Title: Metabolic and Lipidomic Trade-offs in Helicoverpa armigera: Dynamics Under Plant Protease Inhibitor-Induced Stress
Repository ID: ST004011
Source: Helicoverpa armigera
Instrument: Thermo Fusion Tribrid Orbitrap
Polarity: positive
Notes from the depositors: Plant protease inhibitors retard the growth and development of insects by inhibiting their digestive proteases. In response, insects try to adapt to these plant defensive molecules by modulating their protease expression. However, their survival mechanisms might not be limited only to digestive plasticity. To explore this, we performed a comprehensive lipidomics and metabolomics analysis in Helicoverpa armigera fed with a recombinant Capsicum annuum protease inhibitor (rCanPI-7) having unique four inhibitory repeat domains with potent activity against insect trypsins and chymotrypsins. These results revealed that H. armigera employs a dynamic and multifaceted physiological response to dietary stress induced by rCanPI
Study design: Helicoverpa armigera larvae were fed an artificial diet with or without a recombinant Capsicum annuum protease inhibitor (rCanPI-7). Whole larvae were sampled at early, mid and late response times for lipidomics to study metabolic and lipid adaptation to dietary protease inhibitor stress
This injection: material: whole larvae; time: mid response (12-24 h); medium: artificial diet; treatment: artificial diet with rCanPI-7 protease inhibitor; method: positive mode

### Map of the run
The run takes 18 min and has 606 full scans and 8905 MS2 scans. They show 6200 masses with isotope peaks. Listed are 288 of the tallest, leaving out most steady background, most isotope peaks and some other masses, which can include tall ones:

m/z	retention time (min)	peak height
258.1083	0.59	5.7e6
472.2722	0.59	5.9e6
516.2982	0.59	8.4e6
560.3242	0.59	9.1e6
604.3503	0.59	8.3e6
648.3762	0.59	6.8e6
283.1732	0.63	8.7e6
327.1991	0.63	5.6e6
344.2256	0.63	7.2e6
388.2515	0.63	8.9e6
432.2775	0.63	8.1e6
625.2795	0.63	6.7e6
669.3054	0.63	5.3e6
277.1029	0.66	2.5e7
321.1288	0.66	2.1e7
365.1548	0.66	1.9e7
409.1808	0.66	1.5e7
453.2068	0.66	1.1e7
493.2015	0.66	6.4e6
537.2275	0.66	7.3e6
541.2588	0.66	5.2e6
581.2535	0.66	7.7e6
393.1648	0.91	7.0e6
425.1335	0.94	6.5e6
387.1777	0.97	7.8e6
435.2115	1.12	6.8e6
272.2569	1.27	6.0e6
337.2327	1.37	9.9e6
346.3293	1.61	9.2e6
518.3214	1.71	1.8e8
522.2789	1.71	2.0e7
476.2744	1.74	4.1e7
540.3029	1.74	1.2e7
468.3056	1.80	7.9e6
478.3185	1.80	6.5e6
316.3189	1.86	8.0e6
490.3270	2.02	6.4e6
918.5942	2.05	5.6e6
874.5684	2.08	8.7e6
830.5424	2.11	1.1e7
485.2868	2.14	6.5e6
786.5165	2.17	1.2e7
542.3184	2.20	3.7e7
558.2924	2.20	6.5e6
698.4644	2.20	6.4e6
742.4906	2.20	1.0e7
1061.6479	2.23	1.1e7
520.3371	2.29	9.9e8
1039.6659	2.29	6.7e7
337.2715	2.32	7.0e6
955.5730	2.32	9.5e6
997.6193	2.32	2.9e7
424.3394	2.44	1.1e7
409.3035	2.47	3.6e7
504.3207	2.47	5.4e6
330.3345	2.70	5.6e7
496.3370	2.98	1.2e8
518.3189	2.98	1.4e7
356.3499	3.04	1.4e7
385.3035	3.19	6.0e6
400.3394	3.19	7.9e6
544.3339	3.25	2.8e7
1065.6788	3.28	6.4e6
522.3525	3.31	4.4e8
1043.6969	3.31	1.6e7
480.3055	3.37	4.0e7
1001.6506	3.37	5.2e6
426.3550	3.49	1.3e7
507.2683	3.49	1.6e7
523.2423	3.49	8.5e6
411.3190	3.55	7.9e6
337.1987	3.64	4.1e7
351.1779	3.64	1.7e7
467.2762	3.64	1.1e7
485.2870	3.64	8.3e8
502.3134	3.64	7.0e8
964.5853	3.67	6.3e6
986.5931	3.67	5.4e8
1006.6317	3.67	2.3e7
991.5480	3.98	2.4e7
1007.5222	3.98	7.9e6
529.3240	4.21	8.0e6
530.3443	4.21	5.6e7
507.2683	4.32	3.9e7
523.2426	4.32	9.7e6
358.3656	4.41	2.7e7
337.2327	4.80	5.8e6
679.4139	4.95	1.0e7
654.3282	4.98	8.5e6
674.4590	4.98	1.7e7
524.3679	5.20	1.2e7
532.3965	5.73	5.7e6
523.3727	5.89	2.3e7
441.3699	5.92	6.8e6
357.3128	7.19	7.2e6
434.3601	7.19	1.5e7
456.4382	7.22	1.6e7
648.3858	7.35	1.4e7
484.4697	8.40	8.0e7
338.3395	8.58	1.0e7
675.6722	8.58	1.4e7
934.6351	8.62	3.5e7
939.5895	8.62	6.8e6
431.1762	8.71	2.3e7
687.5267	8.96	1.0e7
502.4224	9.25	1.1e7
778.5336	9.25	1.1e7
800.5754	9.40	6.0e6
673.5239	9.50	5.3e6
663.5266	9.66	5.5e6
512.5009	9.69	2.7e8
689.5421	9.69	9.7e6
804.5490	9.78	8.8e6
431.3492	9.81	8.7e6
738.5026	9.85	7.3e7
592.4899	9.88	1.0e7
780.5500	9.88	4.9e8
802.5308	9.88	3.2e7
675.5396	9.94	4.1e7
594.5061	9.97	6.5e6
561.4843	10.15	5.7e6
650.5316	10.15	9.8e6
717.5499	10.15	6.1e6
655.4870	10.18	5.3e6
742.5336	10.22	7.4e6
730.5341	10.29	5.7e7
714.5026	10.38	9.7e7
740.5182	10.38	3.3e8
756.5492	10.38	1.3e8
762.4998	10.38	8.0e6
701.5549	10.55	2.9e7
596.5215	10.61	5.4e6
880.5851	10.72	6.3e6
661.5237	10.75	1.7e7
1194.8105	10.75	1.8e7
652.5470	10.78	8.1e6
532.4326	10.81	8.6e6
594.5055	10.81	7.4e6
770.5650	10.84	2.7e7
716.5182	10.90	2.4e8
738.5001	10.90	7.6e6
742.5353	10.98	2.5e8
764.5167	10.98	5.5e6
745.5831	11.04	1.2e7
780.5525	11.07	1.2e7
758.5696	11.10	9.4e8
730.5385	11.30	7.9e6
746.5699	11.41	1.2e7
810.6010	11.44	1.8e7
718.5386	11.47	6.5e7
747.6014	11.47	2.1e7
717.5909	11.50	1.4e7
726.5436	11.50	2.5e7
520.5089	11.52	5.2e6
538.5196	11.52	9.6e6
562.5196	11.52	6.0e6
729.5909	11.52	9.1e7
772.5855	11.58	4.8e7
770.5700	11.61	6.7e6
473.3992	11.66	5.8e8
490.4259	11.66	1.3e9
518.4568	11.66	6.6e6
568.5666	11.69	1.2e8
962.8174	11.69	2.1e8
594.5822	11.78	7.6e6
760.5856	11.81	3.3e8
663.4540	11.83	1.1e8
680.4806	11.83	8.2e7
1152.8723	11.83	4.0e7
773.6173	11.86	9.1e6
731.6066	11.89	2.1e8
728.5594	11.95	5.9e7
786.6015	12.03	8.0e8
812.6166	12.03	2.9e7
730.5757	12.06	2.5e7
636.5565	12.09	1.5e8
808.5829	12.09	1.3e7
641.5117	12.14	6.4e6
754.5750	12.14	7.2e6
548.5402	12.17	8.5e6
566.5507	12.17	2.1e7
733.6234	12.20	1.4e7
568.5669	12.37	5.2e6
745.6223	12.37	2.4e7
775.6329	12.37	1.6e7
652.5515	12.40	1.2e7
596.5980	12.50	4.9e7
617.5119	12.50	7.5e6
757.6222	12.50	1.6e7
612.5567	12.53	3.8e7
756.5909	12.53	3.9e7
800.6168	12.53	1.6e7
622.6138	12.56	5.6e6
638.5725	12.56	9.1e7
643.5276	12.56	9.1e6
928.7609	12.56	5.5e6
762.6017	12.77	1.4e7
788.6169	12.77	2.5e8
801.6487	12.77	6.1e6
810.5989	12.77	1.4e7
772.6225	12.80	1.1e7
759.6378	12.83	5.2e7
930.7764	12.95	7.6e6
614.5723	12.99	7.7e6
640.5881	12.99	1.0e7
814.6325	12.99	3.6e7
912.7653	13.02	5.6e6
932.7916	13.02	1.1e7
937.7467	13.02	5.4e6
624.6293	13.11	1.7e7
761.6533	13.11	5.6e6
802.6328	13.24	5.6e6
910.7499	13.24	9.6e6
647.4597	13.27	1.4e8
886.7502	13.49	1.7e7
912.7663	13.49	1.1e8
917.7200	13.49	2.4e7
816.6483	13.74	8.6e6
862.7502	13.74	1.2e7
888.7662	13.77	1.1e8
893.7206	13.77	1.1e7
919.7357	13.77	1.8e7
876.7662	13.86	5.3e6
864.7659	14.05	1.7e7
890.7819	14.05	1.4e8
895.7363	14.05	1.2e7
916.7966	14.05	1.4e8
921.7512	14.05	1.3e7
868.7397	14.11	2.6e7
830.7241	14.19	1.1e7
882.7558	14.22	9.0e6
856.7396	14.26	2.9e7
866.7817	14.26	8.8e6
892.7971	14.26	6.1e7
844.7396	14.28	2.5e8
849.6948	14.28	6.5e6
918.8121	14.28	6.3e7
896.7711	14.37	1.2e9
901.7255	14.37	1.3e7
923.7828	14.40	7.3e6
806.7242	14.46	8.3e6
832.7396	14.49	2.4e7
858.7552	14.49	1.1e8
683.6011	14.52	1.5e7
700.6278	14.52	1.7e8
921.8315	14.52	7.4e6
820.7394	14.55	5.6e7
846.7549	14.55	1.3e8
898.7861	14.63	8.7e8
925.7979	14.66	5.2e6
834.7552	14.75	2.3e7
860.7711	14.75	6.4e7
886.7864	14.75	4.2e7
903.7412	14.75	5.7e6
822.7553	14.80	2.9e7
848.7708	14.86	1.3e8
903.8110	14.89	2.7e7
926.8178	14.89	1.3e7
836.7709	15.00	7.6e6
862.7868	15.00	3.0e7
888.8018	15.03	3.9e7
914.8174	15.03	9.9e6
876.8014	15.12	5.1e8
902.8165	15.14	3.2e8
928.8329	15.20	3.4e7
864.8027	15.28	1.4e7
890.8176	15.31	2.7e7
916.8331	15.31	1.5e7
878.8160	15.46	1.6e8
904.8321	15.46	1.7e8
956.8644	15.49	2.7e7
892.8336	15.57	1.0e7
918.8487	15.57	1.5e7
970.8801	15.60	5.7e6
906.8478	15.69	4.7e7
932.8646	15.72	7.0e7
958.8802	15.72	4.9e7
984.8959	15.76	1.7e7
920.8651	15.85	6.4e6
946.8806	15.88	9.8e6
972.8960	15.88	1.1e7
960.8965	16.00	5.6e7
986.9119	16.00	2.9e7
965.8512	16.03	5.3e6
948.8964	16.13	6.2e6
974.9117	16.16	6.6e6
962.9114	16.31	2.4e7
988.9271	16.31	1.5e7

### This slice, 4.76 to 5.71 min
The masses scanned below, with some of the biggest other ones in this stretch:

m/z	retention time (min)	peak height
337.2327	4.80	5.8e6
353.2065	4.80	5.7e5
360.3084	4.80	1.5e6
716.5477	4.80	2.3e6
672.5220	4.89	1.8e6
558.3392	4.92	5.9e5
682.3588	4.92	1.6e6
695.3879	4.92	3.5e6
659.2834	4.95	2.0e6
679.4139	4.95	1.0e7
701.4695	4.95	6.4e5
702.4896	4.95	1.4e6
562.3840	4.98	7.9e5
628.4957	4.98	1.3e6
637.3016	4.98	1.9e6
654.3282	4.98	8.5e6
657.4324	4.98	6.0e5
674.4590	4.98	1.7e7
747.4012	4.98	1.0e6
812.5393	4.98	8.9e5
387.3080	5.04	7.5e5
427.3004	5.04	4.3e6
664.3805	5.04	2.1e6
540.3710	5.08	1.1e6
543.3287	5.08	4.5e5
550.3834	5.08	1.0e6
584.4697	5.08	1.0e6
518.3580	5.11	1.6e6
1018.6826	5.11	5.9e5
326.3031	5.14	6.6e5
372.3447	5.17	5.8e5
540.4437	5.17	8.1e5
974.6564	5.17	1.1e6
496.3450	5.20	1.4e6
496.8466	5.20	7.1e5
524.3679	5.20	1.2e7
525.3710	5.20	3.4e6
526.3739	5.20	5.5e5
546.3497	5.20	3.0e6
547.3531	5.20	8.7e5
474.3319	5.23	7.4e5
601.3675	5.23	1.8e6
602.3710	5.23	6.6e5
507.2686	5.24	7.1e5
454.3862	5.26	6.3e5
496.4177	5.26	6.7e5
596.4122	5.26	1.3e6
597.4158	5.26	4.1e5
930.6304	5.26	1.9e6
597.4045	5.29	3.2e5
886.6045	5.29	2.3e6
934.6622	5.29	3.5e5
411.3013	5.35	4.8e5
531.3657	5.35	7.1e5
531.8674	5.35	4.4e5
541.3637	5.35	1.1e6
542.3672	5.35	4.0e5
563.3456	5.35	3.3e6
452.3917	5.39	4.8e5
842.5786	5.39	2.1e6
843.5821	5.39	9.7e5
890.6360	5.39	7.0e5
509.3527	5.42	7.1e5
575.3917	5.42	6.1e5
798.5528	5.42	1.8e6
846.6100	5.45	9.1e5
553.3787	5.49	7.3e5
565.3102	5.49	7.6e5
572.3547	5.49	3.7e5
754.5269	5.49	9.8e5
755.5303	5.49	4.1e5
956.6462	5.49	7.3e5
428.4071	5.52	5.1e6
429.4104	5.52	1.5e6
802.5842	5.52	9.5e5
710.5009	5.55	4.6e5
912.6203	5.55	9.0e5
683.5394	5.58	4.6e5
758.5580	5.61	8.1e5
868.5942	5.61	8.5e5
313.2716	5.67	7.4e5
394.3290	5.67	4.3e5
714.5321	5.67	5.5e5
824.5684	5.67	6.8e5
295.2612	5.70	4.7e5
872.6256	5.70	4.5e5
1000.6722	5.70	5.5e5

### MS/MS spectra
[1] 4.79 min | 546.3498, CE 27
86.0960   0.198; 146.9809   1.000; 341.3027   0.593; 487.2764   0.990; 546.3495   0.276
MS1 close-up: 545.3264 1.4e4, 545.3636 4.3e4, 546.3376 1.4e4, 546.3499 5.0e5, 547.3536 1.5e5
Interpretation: Likely the lipid LPC 18:0 (C26H54NO7P, [M+Na]+).
Peak formulas, by exact mass:
- 86.0960 C5H12N+
- 146.9809 C2H5NaO4P+
- 341.3027 C21H41O3+
- 487.2764 C23H45NaO7P+ (C3H9N lost)
- 546.3495 C26H54NNaO7P+ (precursor)

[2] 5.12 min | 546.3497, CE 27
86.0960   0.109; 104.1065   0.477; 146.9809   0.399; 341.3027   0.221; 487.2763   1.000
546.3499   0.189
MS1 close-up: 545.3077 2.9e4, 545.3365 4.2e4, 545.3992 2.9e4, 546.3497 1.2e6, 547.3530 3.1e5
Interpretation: A weak lead: LPC 18:0, C26H54NO7P, [M+Na]+.
Peak formulas, by exact mass:
- 86.0960 C5H12N+
- 104.1065 C5H14NO+
- 146.9809 C2H5NaO4P+
- 341.3027 C21H41O3+
- 487.2763 C23H45NaO7P+ (C3H9N lost)
- 546.3499 C26H54NNaO7P+ (precursor)

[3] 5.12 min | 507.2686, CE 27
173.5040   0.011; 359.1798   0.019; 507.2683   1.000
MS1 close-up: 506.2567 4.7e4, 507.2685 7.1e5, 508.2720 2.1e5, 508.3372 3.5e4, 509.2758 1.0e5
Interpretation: Best ion formula, uncertain: C29H40NaO6+. A better scan would help confirm this.
Peak formulas, by exact mass:
- 359.1798 C19H28NaO5+
- 507.2683 C29H40NaO6+ (precursor)
Candidates for C29H40O6 [M+Na]+, with the chance of each:
- 25% CCCc1ccc(C2OC(C(O)CO)C3OC(c4ccc(CCC)cc4)OC(CCC)C3O2)cc1
- 75% something else

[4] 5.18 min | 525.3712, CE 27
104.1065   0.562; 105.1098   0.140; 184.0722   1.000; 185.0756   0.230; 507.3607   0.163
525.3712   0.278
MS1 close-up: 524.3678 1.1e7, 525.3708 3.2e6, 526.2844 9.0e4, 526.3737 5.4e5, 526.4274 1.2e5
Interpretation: The ion is C26H55NO7P+. Likely class: Glycerophospholipids. The selected precursor is its M+1 isotope peak.

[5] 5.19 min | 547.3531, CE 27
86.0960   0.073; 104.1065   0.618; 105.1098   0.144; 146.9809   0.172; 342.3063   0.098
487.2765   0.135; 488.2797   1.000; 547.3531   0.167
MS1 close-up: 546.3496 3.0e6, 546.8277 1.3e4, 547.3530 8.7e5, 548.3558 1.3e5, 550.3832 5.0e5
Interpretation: The ion is C26H54NNaO7P+. The selected precursor is its M+1 isotope peak.

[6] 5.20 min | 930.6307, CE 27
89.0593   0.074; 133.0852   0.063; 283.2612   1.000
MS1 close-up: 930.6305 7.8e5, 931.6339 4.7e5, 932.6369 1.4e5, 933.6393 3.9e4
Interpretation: Best ion formula, uncertain: C46H92NO17+.
Peak formulas, by exact mass:
- 89.0593 C4H9O2+
- 133.0852 C6H13O3+
- 283.2612 C18H35O2+
Candidates for C46H88O17 [M+NH4]+, with the chance of each:
- 18% CCCCCCCCCCCCCCCC(=O)OCCOCCOCCOCCOCCOCCOCCOCCOCCOCCOCCOCCOC(=O)CCCCC(=O)O
- 82% something else

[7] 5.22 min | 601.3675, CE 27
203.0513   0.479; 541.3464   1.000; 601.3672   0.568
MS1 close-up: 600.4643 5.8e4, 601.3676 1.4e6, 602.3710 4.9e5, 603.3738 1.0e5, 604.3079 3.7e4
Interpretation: C33H54NaO8+; most likely C33H54O8 as [M+Na]+. No structure assigned.
Peak formulas, by exact mass:
- 203.0513 C6H12NaO6+
- 541.3464 C31H50NaO6+ (C2H4O2 lost)
- 601.3672 C33H54NaO8+ (precursor)

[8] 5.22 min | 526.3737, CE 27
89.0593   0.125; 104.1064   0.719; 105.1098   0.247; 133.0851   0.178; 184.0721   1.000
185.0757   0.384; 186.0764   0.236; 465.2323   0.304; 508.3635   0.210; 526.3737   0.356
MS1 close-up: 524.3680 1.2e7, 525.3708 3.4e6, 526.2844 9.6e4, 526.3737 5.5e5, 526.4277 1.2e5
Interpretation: Neutral losses: H2O to 508.3635. Low-mass fragments fit 104.1064 C5H14NO+, 89.0593 C4H9O2+.

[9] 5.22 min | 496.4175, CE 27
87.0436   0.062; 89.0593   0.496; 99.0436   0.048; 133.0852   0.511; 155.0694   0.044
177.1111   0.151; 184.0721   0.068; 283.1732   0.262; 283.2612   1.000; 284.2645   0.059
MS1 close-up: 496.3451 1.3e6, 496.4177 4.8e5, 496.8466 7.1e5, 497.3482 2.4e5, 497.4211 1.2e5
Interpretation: Best ion formula, uncertain: C26H58NO7+. The spectrum may be mixed.
Peak formulas, by exact mass:
- 87.0436 C4H7O2+
- 99.0436 C5H7O2+
- 155.0694 C8H11O3+
- 283.1732 C12H27O7+

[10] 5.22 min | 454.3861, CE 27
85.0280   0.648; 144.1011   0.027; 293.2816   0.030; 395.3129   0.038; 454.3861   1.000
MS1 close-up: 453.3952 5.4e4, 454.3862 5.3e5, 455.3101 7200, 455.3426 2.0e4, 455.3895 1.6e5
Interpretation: A weak lead: CAR 20:1, C27H52NO4, [M]+.
Peak formulas, by exact mass:
- 85.0280 C4H5O2+
- 144.1011 C7H14NO2+
- 293.2816 C20H37O+
- 395.3129 C24H43O4+ (C3H9N lost)
- 454.3861 C27H52NO4+ (precursor)

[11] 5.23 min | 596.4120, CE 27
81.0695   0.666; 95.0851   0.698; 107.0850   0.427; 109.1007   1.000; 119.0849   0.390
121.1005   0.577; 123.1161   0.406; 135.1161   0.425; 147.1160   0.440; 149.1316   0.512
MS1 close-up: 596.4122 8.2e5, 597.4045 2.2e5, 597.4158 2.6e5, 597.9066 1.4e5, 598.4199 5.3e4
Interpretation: Elutes with scan 7, and the two masses fit one molecule, C33H54O8, as [M+Na]+ there and [M+NH4]+ here. That would make the ion C33H58NO8+.
Peak formulas, by exact mass:
- 81.0695 C6H9+
- 95.0851 C7H11+
- 107.0850 C8H11+
- 109.1007 C8H13+
- 119.0849 C9H11+
- 121.1005 C9H13+
- 123.1161 C9H15+
- 135.1161 C10H15+
- 147.1160 C11H15+
- 149.1316 C11H17+

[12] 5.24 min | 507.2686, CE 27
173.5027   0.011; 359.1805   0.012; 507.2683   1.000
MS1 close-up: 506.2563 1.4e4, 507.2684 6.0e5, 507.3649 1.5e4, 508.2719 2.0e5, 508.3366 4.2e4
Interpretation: [M+Na]+ of C29H40O6; best candidate, uncertain: CCCc1ccc(C2OC(C(O)CO)C3OC(c4ccc(CCC)cc4)OC(CCC)C3O2)cc1. A better scan would help confirm this.
Candidates for C29H40O6 [M+Na]+, with the chance of each:
- 51% CCCc1ccc(C2OC(C(O)CO)C3OC(c4ccc(CCC)cc4)OC(CCC)C3O2)cc1
- 49% something else

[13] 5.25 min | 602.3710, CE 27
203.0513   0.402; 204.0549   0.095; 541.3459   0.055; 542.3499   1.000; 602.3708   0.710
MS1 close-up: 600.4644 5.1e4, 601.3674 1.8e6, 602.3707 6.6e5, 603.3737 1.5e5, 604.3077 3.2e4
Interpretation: Best ion formula, uncertain: C33H54NaO8+. The selected precursor is its M+1 isotope peak.

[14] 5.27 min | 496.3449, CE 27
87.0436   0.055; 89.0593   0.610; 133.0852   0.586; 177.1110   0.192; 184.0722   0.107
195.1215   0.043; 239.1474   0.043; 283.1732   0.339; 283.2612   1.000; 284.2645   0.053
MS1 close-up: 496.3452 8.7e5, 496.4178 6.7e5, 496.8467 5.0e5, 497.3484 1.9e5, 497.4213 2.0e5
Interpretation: Low-mass fragments fit 89.0593 C4H9O2+, 87.0436 C4H7O2+. The spectrum may be mixed.

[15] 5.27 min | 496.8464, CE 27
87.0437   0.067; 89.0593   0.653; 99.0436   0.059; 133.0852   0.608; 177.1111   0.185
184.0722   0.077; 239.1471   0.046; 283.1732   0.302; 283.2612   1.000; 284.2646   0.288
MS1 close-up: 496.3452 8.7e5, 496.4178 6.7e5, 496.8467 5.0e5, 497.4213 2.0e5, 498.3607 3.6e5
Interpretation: Low-mass fragments fit 89.0593 C4H9O2+, 87.0437 C4H7O2+. The spectrum may be mixed.

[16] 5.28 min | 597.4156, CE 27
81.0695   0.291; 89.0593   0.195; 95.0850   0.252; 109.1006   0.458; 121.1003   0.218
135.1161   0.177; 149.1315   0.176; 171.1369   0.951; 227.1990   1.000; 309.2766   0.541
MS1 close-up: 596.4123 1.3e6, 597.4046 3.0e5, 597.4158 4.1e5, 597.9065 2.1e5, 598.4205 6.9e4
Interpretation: Tentative formulas, best first: C30H61O11+ 0.09. Low-mass fragments fit 135.1161 C10H15+, 109.1006 C8H13+, 95.0850 C7H11+, 89.0593 C4H9O2+, 81.0695 C6H9+. The spectrum may be mixed.

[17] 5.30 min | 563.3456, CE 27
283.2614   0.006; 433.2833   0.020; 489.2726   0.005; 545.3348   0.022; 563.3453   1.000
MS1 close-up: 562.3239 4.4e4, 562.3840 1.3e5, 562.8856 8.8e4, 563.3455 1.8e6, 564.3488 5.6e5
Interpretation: C29H52N2NaO5S+; most likely C29H52N2O5S as [M+Na]+. No structure assigned. Likely class: Fatty Acyls. This ion alone may not settle the call.
Peak formulas, by exact mass:
- 283.2614 C18H35O2+
- 489.2726 C25H42N2NaO4S+ (C4H10O lost)
- 545.3348 C29H50N2NaO4S+ (H2O lost)
- 563.3453 C29H52N2NaO5S+ (precursor)

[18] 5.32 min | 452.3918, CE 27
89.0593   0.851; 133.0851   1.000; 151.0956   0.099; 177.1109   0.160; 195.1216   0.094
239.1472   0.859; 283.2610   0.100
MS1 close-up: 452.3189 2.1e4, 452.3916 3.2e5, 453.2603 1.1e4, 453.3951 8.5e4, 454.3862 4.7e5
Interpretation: Likely CCCCCCCCCCCCCCOCCOCCOCCOCCOCCO or a close isomer (C24H50O6, [M+NH4]+). Likely class: Organooxygen compounds.
Peak formulas, by exact mass:
- 151.0956 C6H15O4+
- 195.1216 C8H19O5+
- 239.1472 C10H23O6+

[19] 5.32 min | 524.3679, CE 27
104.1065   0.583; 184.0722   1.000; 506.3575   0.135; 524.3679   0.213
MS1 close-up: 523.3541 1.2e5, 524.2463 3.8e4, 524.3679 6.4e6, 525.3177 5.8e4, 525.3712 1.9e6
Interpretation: This mass peaks at the same time as that of scan 1, and together they fit one molecule, C26H54NO7P, as [M+Na]+ there and [M+H]+ here. [M+H]+ of LPC 18:0, C26H54NO7P; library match, given at the level the spectrum supports. Branching and the place of the chain on the backbone are not determined. Compound class: lysophosphatidylcholine.
Peak formulas, by exact mass:
- 104.1065 C5H14NO+
- 184.0722 C5H15NO4P+
- 506.3575 C26H53NO6P+ (H2O lost)
- 524.3679 C26H55NO7P+ (precursor)

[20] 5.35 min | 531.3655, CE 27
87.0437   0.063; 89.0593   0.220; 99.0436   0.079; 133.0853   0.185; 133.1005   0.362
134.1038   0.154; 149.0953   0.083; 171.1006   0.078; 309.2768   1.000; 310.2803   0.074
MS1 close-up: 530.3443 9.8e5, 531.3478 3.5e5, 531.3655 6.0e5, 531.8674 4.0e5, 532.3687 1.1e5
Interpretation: Tentative formulas, best first: C27H51N2O8+ 0.17. Low-mass fragments fit 133.1005 C10H13+, 89.0593 C4H9O2+, 87.0437 C4H7O2+. The spectrum may be mixed.

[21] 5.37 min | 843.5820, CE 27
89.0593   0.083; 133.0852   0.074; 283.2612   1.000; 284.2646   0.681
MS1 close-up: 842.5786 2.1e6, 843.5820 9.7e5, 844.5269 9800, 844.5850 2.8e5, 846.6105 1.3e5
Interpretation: C46H84N4NaO4S2+; most likely C23H42N2O2S as [2M+Na]+. No structure assigned. This ion alone may not settle the call.
Peak formulas, by exact mass:
- 283.2612 C18H35O2+

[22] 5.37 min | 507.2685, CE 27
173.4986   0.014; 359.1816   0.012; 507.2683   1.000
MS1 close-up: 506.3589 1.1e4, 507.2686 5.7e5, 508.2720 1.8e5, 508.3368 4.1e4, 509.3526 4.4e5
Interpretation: The ion is C29H40NaO6+. This ion alone may not settle the call.

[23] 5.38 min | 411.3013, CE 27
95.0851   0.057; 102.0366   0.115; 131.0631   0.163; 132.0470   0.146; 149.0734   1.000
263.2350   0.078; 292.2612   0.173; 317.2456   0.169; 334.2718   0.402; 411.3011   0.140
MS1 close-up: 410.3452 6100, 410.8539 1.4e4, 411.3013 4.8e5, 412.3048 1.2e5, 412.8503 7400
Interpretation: C23H43N2O2S+; most likely C23H42N2O2S as [M+H]+. No structure assigned.
Peak formulas, by exact mass:
- 95.0851 C7H11+
- 102.0366 C4H8NS+
- 131.0631 C5H11N2S+
- 132.0470 C5H10NOS+
- 149.0734 C5H13N2OS+
- 263.2350 C18H31O+
- 292.2612 C19H34NO+
- 317.2456 C21H33O2+
- 334.2718 C21H36NO2+ (C2H7NS lost)
- 411.3011 C23H43N2O2S+ (precursor)
Candidates for C23H42N2O2S [M+H]+, with the chance of each:
- 22% CCCCCC=CCC=CCCCCCCCC(=O)NCCC(=O)NCCS (in silico)
- 78% something else

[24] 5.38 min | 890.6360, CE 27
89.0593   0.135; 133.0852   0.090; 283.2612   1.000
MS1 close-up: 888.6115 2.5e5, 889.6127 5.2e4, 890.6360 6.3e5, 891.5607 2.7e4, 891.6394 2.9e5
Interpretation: Likely CCCCCCCCCCCCCCCC(=O)OCCOCCOCCOCCOCCOCCOCCOCCOCCOCCOCCOCCOCCOCCO or a close isomer (C44H88O16, [M+NH4]+).
Peak formulas, by exact mass:
- 89.0593 C4H9O2+
- 133.0852 C6H13O3+
- 283.2612 C18H35O2+

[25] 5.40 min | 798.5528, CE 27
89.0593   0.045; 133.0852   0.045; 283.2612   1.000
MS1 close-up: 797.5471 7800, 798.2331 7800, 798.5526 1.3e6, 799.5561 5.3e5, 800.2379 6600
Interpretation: C40H80NO14+; most likely C40H76O14 as [M+NH4]+. No structure assigned.
Peak formulas, by exact mass:
- 89.0593 C4H9O2+
- 133.0852 C6H13O3+
- 283.2612 C18H35O2+
Candidates for C40H76O14 [M+NH4]+, with the chance of each:
- 17% CCCCCCCCCCCCCCCC(=O)OCCOCCOCCOCCOCCOCCOCCOCCOCCOC(=O)CCCCC(=O)O
- 83% something else

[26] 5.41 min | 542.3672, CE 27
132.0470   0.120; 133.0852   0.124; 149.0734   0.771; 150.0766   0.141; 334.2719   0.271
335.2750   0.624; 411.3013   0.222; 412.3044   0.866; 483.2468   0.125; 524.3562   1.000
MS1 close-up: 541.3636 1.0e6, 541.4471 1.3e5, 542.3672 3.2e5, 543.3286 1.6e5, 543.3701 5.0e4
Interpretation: C29H53N2O5S+; most likely C29H52N2O5S as [M+H]+. No structure assigned. Likely class: Fatty Acyls. The selected precursor is its M+1 isotope peak.

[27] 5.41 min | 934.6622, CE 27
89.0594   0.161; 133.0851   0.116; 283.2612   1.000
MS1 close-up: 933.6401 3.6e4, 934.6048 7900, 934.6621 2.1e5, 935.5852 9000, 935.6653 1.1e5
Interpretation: [M+NH4]+ of C46H92O17; a weak lead is CCCCCCCCCCCCCCCC(=O)OCCOCCOCCOCCOCCOCCOCCOCCOCCOCCOCCOCCOCCOCCOCCO or something close to it. Likely class: Fatty Acyls.
Peak formulas, by exact mass:
- 89.0594 C4H9O2+
- 133.0851 C6H13O3+
- 283.2612 C18H35O2+

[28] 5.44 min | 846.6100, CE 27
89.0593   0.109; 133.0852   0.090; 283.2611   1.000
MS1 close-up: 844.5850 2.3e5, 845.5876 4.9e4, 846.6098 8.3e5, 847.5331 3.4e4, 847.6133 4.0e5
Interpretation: Likely CCCCCCCCCCCCCCCC(=O)OCCOCCOCCOCCOCCOCCOCCOCCOCCOCCOCCOCCOCCO or a close isomer (C42H84O15, [M+NH4]+). Likely class: Fatty Acyls.
Peak formulas, by exact mass:
- 89.0593 C4H9O2+
- 133.0852 C6H13O3+
- 283.2611 C18H35O2+

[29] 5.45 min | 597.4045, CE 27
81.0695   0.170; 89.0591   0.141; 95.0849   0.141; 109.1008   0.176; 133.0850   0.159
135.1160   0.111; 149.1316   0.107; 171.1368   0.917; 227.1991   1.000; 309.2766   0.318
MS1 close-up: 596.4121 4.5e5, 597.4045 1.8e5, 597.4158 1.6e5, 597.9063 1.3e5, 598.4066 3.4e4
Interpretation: Low-mass fragments fit 149.1316 C11H17+, 135.1160 C10H15+, 109.1008 C8H13+, 95.0849 C7H11+, 89.0591 C4H9O2+, 81.0695 C6H9+. The spectrum may be mixed.

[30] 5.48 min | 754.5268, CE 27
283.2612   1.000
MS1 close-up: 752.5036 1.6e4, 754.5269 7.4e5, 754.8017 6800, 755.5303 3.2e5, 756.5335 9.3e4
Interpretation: C38H76NO13+; most likely C38H72O13 as [M+NH4]+. No structure assigned.
Peak formulas, by exact mass:
- 283.2612 C18H35O2+
Candidates for C38H72O13 [M+NH4]+, with the chance of each:
- 10% CCCCCCCCCCCCCCCC(=O)OCCOCCOCCOCCOCCOCCOCCOCCOC(=O)CCCCC(=O)O
- 90% something else

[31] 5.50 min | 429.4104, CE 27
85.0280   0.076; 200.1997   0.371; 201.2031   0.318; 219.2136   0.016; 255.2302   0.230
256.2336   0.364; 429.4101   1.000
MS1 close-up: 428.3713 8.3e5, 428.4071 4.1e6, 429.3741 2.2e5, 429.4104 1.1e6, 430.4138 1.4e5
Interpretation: Best ion formula, uncertain: C26H54NO3+. The selected precursor is its M+1 isotope peak.

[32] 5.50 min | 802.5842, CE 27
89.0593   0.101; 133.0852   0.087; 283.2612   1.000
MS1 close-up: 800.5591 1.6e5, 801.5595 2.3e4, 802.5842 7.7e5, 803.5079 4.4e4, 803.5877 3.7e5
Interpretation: Likely CCCCCCCCCCCCCCCC(=O)OCCOCCOCCOCCOCCOCCOCCOCCOCCOCCOCCOCCO or a close isomer (C40H80O14, [M+NH4]+). Likely class: Fatty Acyls.
Peak formulas, by exact mass:
- 89.0593 C4H9O2+
- 133.0852 C6H13O3+
- 283.2612 C18H35O2+

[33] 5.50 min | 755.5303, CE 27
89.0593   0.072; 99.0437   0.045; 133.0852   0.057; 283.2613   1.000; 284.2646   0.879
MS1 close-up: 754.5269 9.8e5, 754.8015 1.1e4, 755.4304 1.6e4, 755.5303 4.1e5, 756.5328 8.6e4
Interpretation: C38H76NO13+; most likely C38H72O13 as [M+NH4]+. No structure assigned. The selected precursor is its M+1 isotope peak.

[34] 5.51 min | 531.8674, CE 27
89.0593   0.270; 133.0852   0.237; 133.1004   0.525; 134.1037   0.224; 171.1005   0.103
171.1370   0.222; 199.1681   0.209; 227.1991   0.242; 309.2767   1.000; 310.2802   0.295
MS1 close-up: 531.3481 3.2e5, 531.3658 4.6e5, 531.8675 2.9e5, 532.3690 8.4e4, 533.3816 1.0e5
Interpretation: Low-mass fragments fit 133.1004 C10H13+, 89.0593 C4H9O2+. The spectrum may be mixed.

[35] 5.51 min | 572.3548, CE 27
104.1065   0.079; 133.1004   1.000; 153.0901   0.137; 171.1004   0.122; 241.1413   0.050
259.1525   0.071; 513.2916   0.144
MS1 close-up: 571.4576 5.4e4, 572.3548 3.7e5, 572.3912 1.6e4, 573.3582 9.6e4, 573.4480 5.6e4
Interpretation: Tentative formulas, best first: C28H50N3O9+ 0.10. Low-mass fragments fit 133.1004 C10H13+, 104.1065 C5H14NO+.

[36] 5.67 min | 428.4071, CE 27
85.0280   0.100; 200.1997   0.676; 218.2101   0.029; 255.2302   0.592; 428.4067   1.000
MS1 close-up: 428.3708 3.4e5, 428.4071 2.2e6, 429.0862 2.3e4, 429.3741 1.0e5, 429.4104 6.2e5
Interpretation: Best ion formula, uncertain: C26H54NO3+.
Peak formulas, by exact mass:
- 85.0280 C4H5O2+
- 200.1997 C12H26NO+
- 218.2101 C12H28NO2+
- 255.2302 C16H31O2+
- 428.4067 C26H54NO3+ (precursor)

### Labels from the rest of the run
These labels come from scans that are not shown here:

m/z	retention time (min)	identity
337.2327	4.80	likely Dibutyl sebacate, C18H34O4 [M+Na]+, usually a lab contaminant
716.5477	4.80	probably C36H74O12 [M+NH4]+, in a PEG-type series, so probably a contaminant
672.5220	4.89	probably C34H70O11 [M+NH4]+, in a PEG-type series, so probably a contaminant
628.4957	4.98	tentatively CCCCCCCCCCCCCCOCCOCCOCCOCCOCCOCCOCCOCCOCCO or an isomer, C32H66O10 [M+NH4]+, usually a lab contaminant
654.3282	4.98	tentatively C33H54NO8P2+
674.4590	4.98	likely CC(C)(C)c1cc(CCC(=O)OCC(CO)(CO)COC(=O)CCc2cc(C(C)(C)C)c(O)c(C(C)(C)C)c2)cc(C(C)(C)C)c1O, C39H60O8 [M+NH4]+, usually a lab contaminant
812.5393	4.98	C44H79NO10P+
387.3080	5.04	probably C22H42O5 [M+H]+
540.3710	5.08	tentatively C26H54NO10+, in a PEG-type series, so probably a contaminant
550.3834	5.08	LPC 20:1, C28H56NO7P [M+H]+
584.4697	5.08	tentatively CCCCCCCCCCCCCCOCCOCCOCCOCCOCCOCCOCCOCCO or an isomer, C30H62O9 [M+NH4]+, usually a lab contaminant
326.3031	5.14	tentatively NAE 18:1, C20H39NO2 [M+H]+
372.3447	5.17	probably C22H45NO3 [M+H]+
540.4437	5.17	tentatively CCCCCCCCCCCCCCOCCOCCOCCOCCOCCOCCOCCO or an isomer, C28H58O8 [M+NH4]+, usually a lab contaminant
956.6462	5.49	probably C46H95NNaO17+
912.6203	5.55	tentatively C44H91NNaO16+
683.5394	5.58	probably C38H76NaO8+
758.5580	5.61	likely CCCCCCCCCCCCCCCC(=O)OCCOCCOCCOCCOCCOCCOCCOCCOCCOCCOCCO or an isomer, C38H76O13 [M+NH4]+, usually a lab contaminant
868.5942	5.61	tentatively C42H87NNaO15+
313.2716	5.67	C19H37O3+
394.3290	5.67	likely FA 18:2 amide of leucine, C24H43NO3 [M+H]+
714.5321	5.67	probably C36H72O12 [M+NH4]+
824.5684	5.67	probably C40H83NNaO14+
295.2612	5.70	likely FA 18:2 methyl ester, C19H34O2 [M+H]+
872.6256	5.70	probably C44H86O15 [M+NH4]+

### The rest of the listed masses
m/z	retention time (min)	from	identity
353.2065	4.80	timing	probably [M+K]+ of the molecule that gives 337.2327 (likely Dibutyl sebacate), usually a lab contaminant
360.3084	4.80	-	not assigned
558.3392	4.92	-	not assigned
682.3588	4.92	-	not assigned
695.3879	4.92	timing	probably [M+K]+ of the molecule that gives 674.4590 (C39H60O8), usually a lab contaminant
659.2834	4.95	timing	probably [M+Na]+ of the molecule that gives 654.3282 (tentatively C33H50O8P2)
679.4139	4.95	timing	probably [M+Na]+ of the molecule that gives 674.4590 (C39H60O8), usually a lab contaminant
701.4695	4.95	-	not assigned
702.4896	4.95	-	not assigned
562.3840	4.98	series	likely an ethoxylated polymer, in a series 44.026 Da apart in neutral mass
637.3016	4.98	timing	probably [M+H]+ of the molecule that gives 654.3282 (tentatively C33H50O8P2)
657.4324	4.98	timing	probably [M+H]+ of the molecule that gives 674.4590 (C39H60O8), usually a lab contaminant
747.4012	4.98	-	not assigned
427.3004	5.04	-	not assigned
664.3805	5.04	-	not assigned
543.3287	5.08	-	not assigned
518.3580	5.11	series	likely an ethoxylated polymer, in a series 44.026 Da apart in neutral mass
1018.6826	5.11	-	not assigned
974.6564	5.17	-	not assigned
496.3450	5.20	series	likely an ethoxylated polymer, in a series 44.026 Da apart in neutral mass
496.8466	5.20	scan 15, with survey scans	probably an isotope peak of 496.3450
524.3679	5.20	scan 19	putatively LPC 18:0, C26H54NO7P [M+H]+
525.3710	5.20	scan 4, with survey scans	probably an isotope peak of 524.3679
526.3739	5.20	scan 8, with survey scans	probably an isotope peak of 524.3679
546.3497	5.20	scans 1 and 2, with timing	probably [M+Na]+ of the molecule that gives 524.3679 (putatively LPC 18:0)
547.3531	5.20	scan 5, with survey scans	probably an isotope peak of 546.3497
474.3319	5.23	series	likely an ethoxylated polymer, in a series 44.026 Da apart in neutral mass
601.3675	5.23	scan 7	probably C33H54O8 [M+Na]+
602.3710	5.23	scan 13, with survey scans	probably an isotope peak of 601.3675
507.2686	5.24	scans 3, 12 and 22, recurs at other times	tentatively CCCc1ccc(C2OC(C(O)CO)C3OC(c4ccc(CCC)cc4)OC(CCC)C3O2)cc1, C29H40O6 [M+Na]+ (perhaps background, or a peak's tail)
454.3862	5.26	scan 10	tentatively CAR 20:1, C27H52NO4 [M]+
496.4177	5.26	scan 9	tentatively C26H58NO7+ (the spectrum may be mixed), in a PEG-type series, so probably a contaminant
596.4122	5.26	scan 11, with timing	probably [M+NH4]+ of the molecule that gives 601.3675 (C33H54O8)
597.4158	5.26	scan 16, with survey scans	probably an isotope peak of 596.4122
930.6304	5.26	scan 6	tentatively C46H92NO17+
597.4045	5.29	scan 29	not assigned
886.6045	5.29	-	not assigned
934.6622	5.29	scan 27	tentatively CCCCCCCCCCCCCCCC(=O)OCCOCCOCCOCCOCCOCCOCCOCCOCCOCCOCCOCCOCCOCCOCCO or an isomer, C46H92O17 [M+NH4]+, usually a lab contaminant
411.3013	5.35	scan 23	probably C23H42N2O2S [M+H]+
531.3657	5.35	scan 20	not assigned
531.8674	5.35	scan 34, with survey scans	probably an isotope peak of 531.3657
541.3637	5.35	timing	probably [M+H]+ of the molecule that gives 563.3456 (C29H52N2O5S)
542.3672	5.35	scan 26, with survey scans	probably an isotope peak of 541.3637
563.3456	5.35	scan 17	probably C29H52N2O5S [M+Na]+
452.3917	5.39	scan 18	likely CCCCCCCCCCCCCCOCCOCCOCCOCCOCCO or an isomer, C24H50O6 [M+NH4]+, usually a lab contaminant
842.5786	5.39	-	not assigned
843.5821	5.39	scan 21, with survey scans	probably an isotope peak of 842.5786, and not the ion that its scan alone suggests
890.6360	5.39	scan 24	likely CCCCCCCCCCCCCCCC(=O)OCCOCCOCCOCCOCCOCCOCCOCCOCCOCCOCCOCCOCCOCCO or an isomer, C44H88O16 [M+NH4]+, usually a lab contaminant
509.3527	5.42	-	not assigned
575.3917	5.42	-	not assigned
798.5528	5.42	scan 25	probably C40H76O14 [M+NH4]+
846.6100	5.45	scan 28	likely CCCCCCCCCCCCCCCC(=O)OCCOCCOCCOCCOCCOCCOCCOCCOCCOCCOCCOCCOCCO or an isomer, C42H84O15 [M+NH4]+, usually a lab contaminant
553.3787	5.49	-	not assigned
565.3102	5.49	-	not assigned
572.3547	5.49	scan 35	not assigned
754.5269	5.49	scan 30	probably C38H72O13 [M+NH4]+
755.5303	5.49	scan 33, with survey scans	probably an isotope peak of 754.5269
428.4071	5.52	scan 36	tentatively C26H54NO3+
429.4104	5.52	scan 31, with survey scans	probably an isotope peak of 428.4071
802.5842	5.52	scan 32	likely CCCCCCCCCCCCCCCC(=O)OCCOCCOCCOCCOCCOCCOCCOCCOCCOCCOCCOCCO or an isomer, C40H80O14 [M+NH4]+, usually a lab contaminant
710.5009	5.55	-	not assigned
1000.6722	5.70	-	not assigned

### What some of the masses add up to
- At 4.80 min, 2 masses probably come from one molecule, likely Dibutyl sebacate (C18H34O4), usually a lab contaminant: 337.2327 [M+Na]+ and 353.2065 [M+K]+.
- At 4.98 min, 4 masses probably come from one molecule, likely CC(C)(C)c1cc(CCC(=O)OCC(CO)(CO)COC(=O)CCc2cc(C(C)(C)C)c(O)c(C(C)(C)C)c2)cc(C(C)(C)C)c1O (C39H60O8), usually a lab contaminant: 674.4590 [M+NH4]+, 657.4324 [M+H]+, 679.4139 [M+Na]+ and 695.3879 [M+K]+.
- At 4.98 min, 3 masses probably come from one molecule, C33H50O8P2: 654.3282 [M+NH4]+, 637.3016 [M+H]+ and 659.2834 [M+Na]+.
- At 5.20 min, 2 masses probably come from one molecule, putatively LPC 18:0 (C26H54NO7P): 524.3679 [M+H]+ and 546.3497 [M+Na]+.
- At 5.23 min, 2 masses probably come from one molecule, C33H54O8: 601.3675 [M+Na]+ and 596.4122 [M+NH4]+.
- At 5.35 min, 2 masses probably come from one molecule, C29H52N2O5S: 563.3456 [M+Na]+ and 541.3637 [M+H]+.